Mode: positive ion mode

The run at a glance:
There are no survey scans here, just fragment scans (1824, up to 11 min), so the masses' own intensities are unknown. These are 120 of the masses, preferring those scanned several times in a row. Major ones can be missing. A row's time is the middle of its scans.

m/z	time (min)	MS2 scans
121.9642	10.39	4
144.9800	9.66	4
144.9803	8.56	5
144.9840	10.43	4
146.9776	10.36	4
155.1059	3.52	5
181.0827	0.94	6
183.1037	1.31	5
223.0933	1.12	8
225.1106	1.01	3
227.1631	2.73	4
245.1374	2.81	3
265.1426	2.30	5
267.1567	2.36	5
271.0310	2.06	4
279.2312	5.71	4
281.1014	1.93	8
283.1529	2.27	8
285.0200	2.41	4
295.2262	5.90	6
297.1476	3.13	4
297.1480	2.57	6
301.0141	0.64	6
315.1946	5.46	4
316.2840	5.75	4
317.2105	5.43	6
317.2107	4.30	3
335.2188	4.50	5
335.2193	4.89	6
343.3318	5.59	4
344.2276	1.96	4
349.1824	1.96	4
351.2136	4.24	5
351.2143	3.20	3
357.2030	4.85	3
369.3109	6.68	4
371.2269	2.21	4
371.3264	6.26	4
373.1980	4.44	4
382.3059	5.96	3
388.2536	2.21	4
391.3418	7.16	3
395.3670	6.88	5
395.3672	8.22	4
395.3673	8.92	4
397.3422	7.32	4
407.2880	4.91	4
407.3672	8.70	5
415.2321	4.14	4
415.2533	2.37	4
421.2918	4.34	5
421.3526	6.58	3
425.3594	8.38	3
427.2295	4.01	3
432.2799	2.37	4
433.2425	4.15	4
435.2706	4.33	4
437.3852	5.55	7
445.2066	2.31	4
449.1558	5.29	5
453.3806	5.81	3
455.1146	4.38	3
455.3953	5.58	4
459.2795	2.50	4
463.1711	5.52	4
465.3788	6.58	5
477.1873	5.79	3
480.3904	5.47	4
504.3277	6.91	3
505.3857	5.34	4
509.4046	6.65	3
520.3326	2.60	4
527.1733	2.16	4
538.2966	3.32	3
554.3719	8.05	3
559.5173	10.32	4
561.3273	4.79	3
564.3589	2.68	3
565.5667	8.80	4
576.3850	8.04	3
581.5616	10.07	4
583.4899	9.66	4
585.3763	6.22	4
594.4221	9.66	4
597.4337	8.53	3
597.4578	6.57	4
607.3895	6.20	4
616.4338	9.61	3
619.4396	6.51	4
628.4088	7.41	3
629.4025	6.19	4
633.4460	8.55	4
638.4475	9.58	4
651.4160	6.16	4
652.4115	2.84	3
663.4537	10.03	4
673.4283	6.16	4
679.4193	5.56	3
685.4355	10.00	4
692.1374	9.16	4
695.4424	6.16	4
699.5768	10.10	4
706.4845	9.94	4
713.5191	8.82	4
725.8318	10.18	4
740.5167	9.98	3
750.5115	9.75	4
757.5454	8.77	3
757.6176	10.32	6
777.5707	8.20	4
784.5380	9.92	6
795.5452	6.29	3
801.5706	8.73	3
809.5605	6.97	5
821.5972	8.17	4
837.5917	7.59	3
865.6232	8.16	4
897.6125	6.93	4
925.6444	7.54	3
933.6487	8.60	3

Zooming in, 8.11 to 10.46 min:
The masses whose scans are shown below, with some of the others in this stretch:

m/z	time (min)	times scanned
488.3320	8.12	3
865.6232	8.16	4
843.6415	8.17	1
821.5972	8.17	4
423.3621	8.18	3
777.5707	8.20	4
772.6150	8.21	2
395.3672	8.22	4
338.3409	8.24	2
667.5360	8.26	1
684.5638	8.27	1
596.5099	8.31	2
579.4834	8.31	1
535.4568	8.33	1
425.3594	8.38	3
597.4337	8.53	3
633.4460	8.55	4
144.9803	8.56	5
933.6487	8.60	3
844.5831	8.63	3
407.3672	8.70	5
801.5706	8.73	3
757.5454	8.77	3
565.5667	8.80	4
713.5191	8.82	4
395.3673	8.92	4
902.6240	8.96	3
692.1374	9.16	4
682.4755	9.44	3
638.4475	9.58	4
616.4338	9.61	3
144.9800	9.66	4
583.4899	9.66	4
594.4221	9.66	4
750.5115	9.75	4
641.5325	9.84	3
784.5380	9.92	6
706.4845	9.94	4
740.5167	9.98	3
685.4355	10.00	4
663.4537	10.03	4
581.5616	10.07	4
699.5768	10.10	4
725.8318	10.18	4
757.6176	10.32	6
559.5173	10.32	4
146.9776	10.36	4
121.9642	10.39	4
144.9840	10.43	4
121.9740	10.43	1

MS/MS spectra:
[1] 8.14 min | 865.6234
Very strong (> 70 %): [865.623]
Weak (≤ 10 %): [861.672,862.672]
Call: Best ion formula, uncertain: C44H90NaO14+. This ion alone may not settle the call.

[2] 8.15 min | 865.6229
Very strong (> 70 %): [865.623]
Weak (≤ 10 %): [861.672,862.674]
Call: Best ion formula, uncertain: C44H90NaO14+. This ion alone may not settle the call.

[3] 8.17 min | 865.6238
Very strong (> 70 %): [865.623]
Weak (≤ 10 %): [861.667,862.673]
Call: Best ion formula, uncertain: C44H90NaO14+. This ion alone may not settle the call.

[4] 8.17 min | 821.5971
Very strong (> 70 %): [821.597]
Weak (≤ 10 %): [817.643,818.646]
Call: Best ion formula, uncertain: C42H86NaO13+. This ion alone may not settle the call.

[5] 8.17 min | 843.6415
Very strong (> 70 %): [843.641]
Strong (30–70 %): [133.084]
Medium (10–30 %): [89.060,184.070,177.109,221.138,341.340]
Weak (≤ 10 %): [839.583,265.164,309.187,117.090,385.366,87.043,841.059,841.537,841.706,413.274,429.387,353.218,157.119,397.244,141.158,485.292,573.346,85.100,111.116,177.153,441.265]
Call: Fragments with one fitting formula: 111.116 C8H15+, 89.060 C4H9O2+.

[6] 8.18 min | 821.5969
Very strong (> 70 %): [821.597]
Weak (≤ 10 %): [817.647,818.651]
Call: Best ion formula, uncertain: C42H86NaO13+. This ion alone may not settle the call.

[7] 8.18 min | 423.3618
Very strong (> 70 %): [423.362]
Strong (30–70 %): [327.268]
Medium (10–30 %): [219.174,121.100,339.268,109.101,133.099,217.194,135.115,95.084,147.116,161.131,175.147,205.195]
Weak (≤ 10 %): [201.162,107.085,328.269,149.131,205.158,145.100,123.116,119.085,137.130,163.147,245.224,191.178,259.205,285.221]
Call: Ion C30H47O+, likely [M+H]+ of C30H46O; structure open. (p = 0.84).
Fragment ions:
- 423.362 C30H47O+ (precursor)
- 339.268 C24H35O+ (C6H12 lost)
- 327.268 C23H35O+ (C7H12 lost)
- 285.221 C20H29O+ (C10H18 lost)
- 259.205 C18H27O+ (C12H20 lost)
- 219.174 C15H23O+
- 217.194 C16H25+
- 205.195 C15H25+
- 205.158 C14H21O+
- 191.178 C14H23+
- 163.147 C12H19+
- 147.116 C11H15+
- 145.100 C11H13+
- 123.116 C9H15+
- 121.100 C9H13+
- 119.085 C9H11+
- 109.101 C8H13+
- 107.085 C8H11+
- 95.084 C7H11+

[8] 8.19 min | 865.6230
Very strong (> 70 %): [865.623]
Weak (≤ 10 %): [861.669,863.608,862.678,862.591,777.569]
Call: Best ion formula, uncertain: C44H90NaO14+. This ion alone may not settle the call.

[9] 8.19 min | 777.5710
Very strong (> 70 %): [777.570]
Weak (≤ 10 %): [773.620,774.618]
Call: Best ion formula, uncertain: C40H82NaO12+. This ion alone may not settle the call.

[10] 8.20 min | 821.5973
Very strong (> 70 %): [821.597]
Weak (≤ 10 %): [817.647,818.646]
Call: Best ion formula, uncertain: C42H86NaO13+. This ion alone may not settle the call.

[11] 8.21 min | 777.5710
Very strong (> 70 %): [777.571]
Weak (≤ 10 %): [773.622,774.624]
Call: Best ion formula, uncertain: C40H82NaO12+. This ion alone may not settle the call.

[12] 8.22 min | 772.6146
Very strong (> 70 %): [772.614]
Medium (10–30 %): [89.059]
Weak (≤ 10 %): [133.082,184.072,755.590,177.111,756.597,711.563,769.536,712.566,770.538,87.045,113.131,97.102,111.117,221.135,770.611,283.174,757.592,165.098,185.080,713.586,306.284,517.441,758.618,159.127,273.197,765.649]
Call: Fragments with one fitting formula: 111.117 C8H15+, 89.059 C4H9O2+.

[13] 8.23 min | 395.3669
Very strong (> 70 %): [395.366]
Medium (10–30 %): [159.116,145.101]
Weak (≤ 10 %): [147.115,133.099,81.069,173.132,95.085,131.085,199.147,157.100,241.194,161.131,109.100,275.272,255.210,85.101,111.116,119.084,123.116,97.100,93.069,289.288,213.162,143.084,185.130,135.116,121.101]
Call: Best ion formula, uncertain: C29H47+. (p = 0.88). Class: Steroids and steroid derivatives.
Fragment ions:
- 395.366 C29H47+ (precursor)
- 289.288 C21H37+ (C8H10 lost)
- 275.272 C20H35+ (C9H12 lost)
- 255.210 C19H27+ (C10H20 lost)
- 241.194 C18H25+ (C11H22 lost)
- 199.147 C15H19+ (C14H28 lost)
- 173.132 C13H17+
- 161.131 C12H17+
- 159.116 C12H15+
- 157.100 C12H13+
- 145.101 C11H13+
- 135.116 C10H15+
- 131.085 C10H11+
- 123.116 C9H15+
- 121.101 C9H13+
- 119.084 C9H11+
- 111.116 C8H15+
- 109.100 C8H13+
- 95.085 C7H11+
- 93.069 C7H9+
- 85.101 C6H13+
- 81.069 C6H9+
Candidates, with the chance of each:
- Ikshusterol, CCC(CCC(C)C1CCC2C3C(O)C=C4CC(O)CCC4(C)C3CCC12C)C(C)C as [M+H-2H2O]+ (19%)
- Stigmast-4-ene-3,6-diol, CCC(CCC(C)C1CCC2C3CC(O)C4=CC(O)CCC4(C)C3CCC12C)C(C)C as [M+H-2H2O]+ (4%)
- CCC(CCC(C)C1CCC2C3C=CC4=CC=CCC4(C)C3CCC12C)C(C)C as [M+H]+ (4%)
- none of these (73%)

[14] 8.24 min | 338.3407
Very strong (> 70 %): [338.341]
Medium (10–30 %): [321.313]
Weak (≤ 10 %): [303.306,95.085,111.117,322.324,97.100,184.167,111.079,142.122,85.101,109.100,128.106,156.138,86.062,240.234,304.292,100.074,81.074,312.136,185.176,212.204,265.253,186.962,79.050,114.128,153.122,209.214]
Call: Best ion formula, uncertain: C22H44NO+.

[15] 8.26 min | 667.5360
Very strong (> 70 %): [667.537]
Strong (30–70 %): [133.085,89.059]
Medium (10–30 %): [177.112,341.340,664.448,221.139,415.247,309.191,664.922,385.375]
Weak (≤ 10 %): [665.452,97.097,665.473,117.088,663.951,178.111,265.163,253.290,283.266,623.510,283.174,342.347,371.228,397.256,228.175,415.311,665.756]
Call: Ion C36H75O10+, likely [M+H]+ of C36H74O10; structure open. (p = 0.73).
Fragment ions:
- 667.537 C36H75O10+ (precursor)
- 623.510 C34H71O9+ (C2H4O lost)
- 371.228 C16H35O9+
- 341.340 C22H45O2+
- 309.191 C14H29O7+
- 283.174 C12H27O7+
- 265.163 C12H25O6+
Candidates for C36H74O10 [M+H]+, with the chance of each:
- CCCCCCCCCCCCCCCCCCOCCOCCOCCOCCOCCOCCOCCOCCOCCO (35%)
- none of these (65%)

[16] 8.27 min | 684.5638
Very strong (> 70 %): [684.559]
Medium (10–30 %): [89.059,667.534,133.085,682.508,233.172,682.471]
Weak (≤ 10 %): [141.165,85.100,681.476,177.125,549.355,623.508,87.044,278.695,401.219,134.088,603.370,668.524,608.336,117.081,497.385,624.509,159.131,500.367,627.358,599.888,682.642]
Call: Elutes with scan 15, and together they fit one molecule, C36H74O10, as [M+H]+ there and [M+NH4]+ here. The ion is then C36H78NO10+.

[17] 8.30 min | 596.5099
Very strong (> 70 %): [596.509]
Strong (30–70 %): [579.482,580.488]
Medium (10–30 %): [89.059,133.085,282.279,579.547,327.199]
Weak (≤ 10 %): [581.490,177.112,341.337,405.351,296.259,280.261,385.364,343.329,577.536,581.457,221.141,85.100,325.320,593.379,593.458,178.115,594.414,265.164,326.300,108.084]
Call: Ion C32H70NO8+, likely [M+NH4]+ of C32H66O8; structure open. (p = 0.79).
Fragment ions:
- 596.509 C32H70NO8+ (precursor)
- 579.482 C32H67O8+ (NH3 lost)
- 327.199 C14H31O8+
- 296.259 C18H34NO2+
- 282.279 C18H36NO+
- 85.100 C6H13+
Candidates for C32H66O8 [M+NH4]+, with the chance of each:
- CCCCCCCCCCCCCCCCCCOCCOCCOCCOCCOCCOCCOCCO (44%)
- none of these (56%)

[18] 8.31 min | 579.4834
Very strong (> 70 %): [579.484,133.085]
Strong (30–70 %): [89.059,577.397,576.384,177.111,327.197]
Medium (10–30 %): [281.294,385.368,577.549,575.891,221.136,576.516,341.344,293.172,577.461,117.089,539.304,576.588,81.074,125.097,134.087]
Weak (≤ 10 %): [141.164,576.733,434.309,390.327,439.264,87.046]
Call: Appears at about the same time as scan 17, and the two masses fit one molecule, C32H66O8, as [M+NH4]+ there and [M+H]+ here. That would make the ion C32H67O8+.

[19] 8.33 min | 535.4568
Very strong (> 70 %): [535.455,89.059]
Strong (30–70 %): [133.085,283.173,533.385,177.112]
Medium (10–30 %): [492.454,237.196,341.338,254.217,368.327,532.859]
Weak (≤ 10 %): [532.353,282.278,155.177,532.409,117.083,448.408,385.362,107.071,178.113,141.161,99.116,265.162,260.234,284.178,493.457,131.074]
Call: Best ion formula, uncertain: C30H63O7+. This scan alone may not settle the call. (p = 0.73).
Fragment ions:
- 535.455 C30H63O7+ (precursor)
- 99.116 C7H15+
Candidates for C30H62O7 [M+H]+, with the chance of each:
- CCCCCCCCCCCCCCCCCCOCCOCCOCCOCCOCCOCCO (24%)
- CCCCCCCCCCOCCOCCOCCOCCOCCOCCOCCCCCCCC (3%)
- none of these (73%)

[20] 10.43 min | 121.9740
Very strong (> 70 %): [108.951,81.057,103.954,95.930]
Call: Reads as inorganic or metal-containing ion. (p = 0.65)

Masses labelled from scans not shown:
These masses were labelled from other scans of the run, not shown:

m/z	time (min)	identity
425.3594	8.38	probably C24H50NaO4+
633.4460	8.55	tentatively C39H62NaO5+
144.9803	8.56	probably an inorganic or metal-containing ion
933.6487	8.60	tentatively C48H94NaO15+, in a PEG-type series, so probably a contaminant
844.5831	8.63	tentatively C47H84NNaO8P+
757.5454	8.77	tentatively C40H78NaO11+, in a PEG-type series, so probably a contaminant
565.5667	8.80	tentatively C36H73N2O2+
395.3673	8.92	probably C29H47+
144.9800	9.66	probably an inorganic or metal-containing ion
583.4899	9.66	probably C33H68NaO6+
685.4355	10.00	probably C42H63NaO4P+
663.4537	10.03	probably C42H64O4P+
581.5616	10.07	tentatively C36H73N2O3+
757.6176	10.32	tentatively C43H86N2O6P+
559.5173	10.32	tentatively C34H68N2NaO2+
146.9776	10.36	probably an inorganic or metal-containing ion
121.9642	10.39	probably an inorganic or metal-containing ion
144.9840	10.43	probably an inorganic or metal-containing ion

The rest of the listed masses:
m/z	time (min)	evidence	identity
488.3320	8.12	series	likely a PEG-type polymer or detergent, one of a series with steps of C2H4O
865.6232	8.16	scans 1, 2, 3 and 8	tentatively C44H90NaO14+, in a PEG-type series, so probably a contaminant
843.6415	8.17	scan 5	unknown
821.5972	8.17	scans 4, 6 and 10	tentatively C42H86NaO13+, in a PEG-type series, so probably a contaminant
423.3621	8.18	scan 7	probably C30H46O [M+H]+
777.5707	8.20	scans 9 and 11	tentatively C40H82NaO12+, in a PEG-type series, so probably a contaminant
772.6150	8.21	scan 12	unknown
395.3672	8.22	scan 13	tentatively C29H47+
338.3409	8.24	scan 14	tentatively C22H44NO+
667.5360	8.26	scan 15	probably C36H74O10 [M+H]+
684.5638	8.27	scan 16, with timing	probably [M+NH4]+ of the molecule that gives 667.5360 (C36H74O10)
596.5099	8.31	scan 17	probably C32H66O8 [M+NH4]+
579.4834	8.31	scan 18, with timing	probably [M+H]+ of the molecule that gives 596.5099 (C32H66O8)
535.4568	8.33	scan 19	tentatively C30H63O7+
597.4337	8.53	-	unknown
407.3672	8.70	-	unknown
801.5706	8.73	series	likely a PEG-type polymer or detergent, one of a series with steps of C2H4O
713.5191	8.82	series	likely a PEG-type polymer or detergent, one of a series with steps of C2H4O
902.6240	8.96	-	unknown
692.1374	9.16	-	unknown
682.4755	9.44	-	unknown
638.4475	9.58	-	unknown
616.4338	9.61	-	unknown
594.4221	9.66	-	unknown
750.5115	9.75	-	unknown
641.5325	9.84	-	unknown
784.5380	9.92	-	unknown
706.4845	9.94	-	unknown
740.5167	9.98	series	likely a PEG-type polymer or detergent, one of a series with steps of C2H4O
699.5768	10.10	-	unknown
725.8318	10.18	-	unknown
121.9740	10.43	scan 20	probably an inorganic or metal-containing ion

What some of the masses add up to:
- At 8.26 min, 2 masses probably come from one molecule, C36H74O10: 667.5360 [M+H]+ and 684.5638 [M+NH4]+.
- At 8.31 min, 2 masses probably come from one molecule, C32H66O8: 596.5099 [M+NH4]+ and 579.4834 [M+H]+.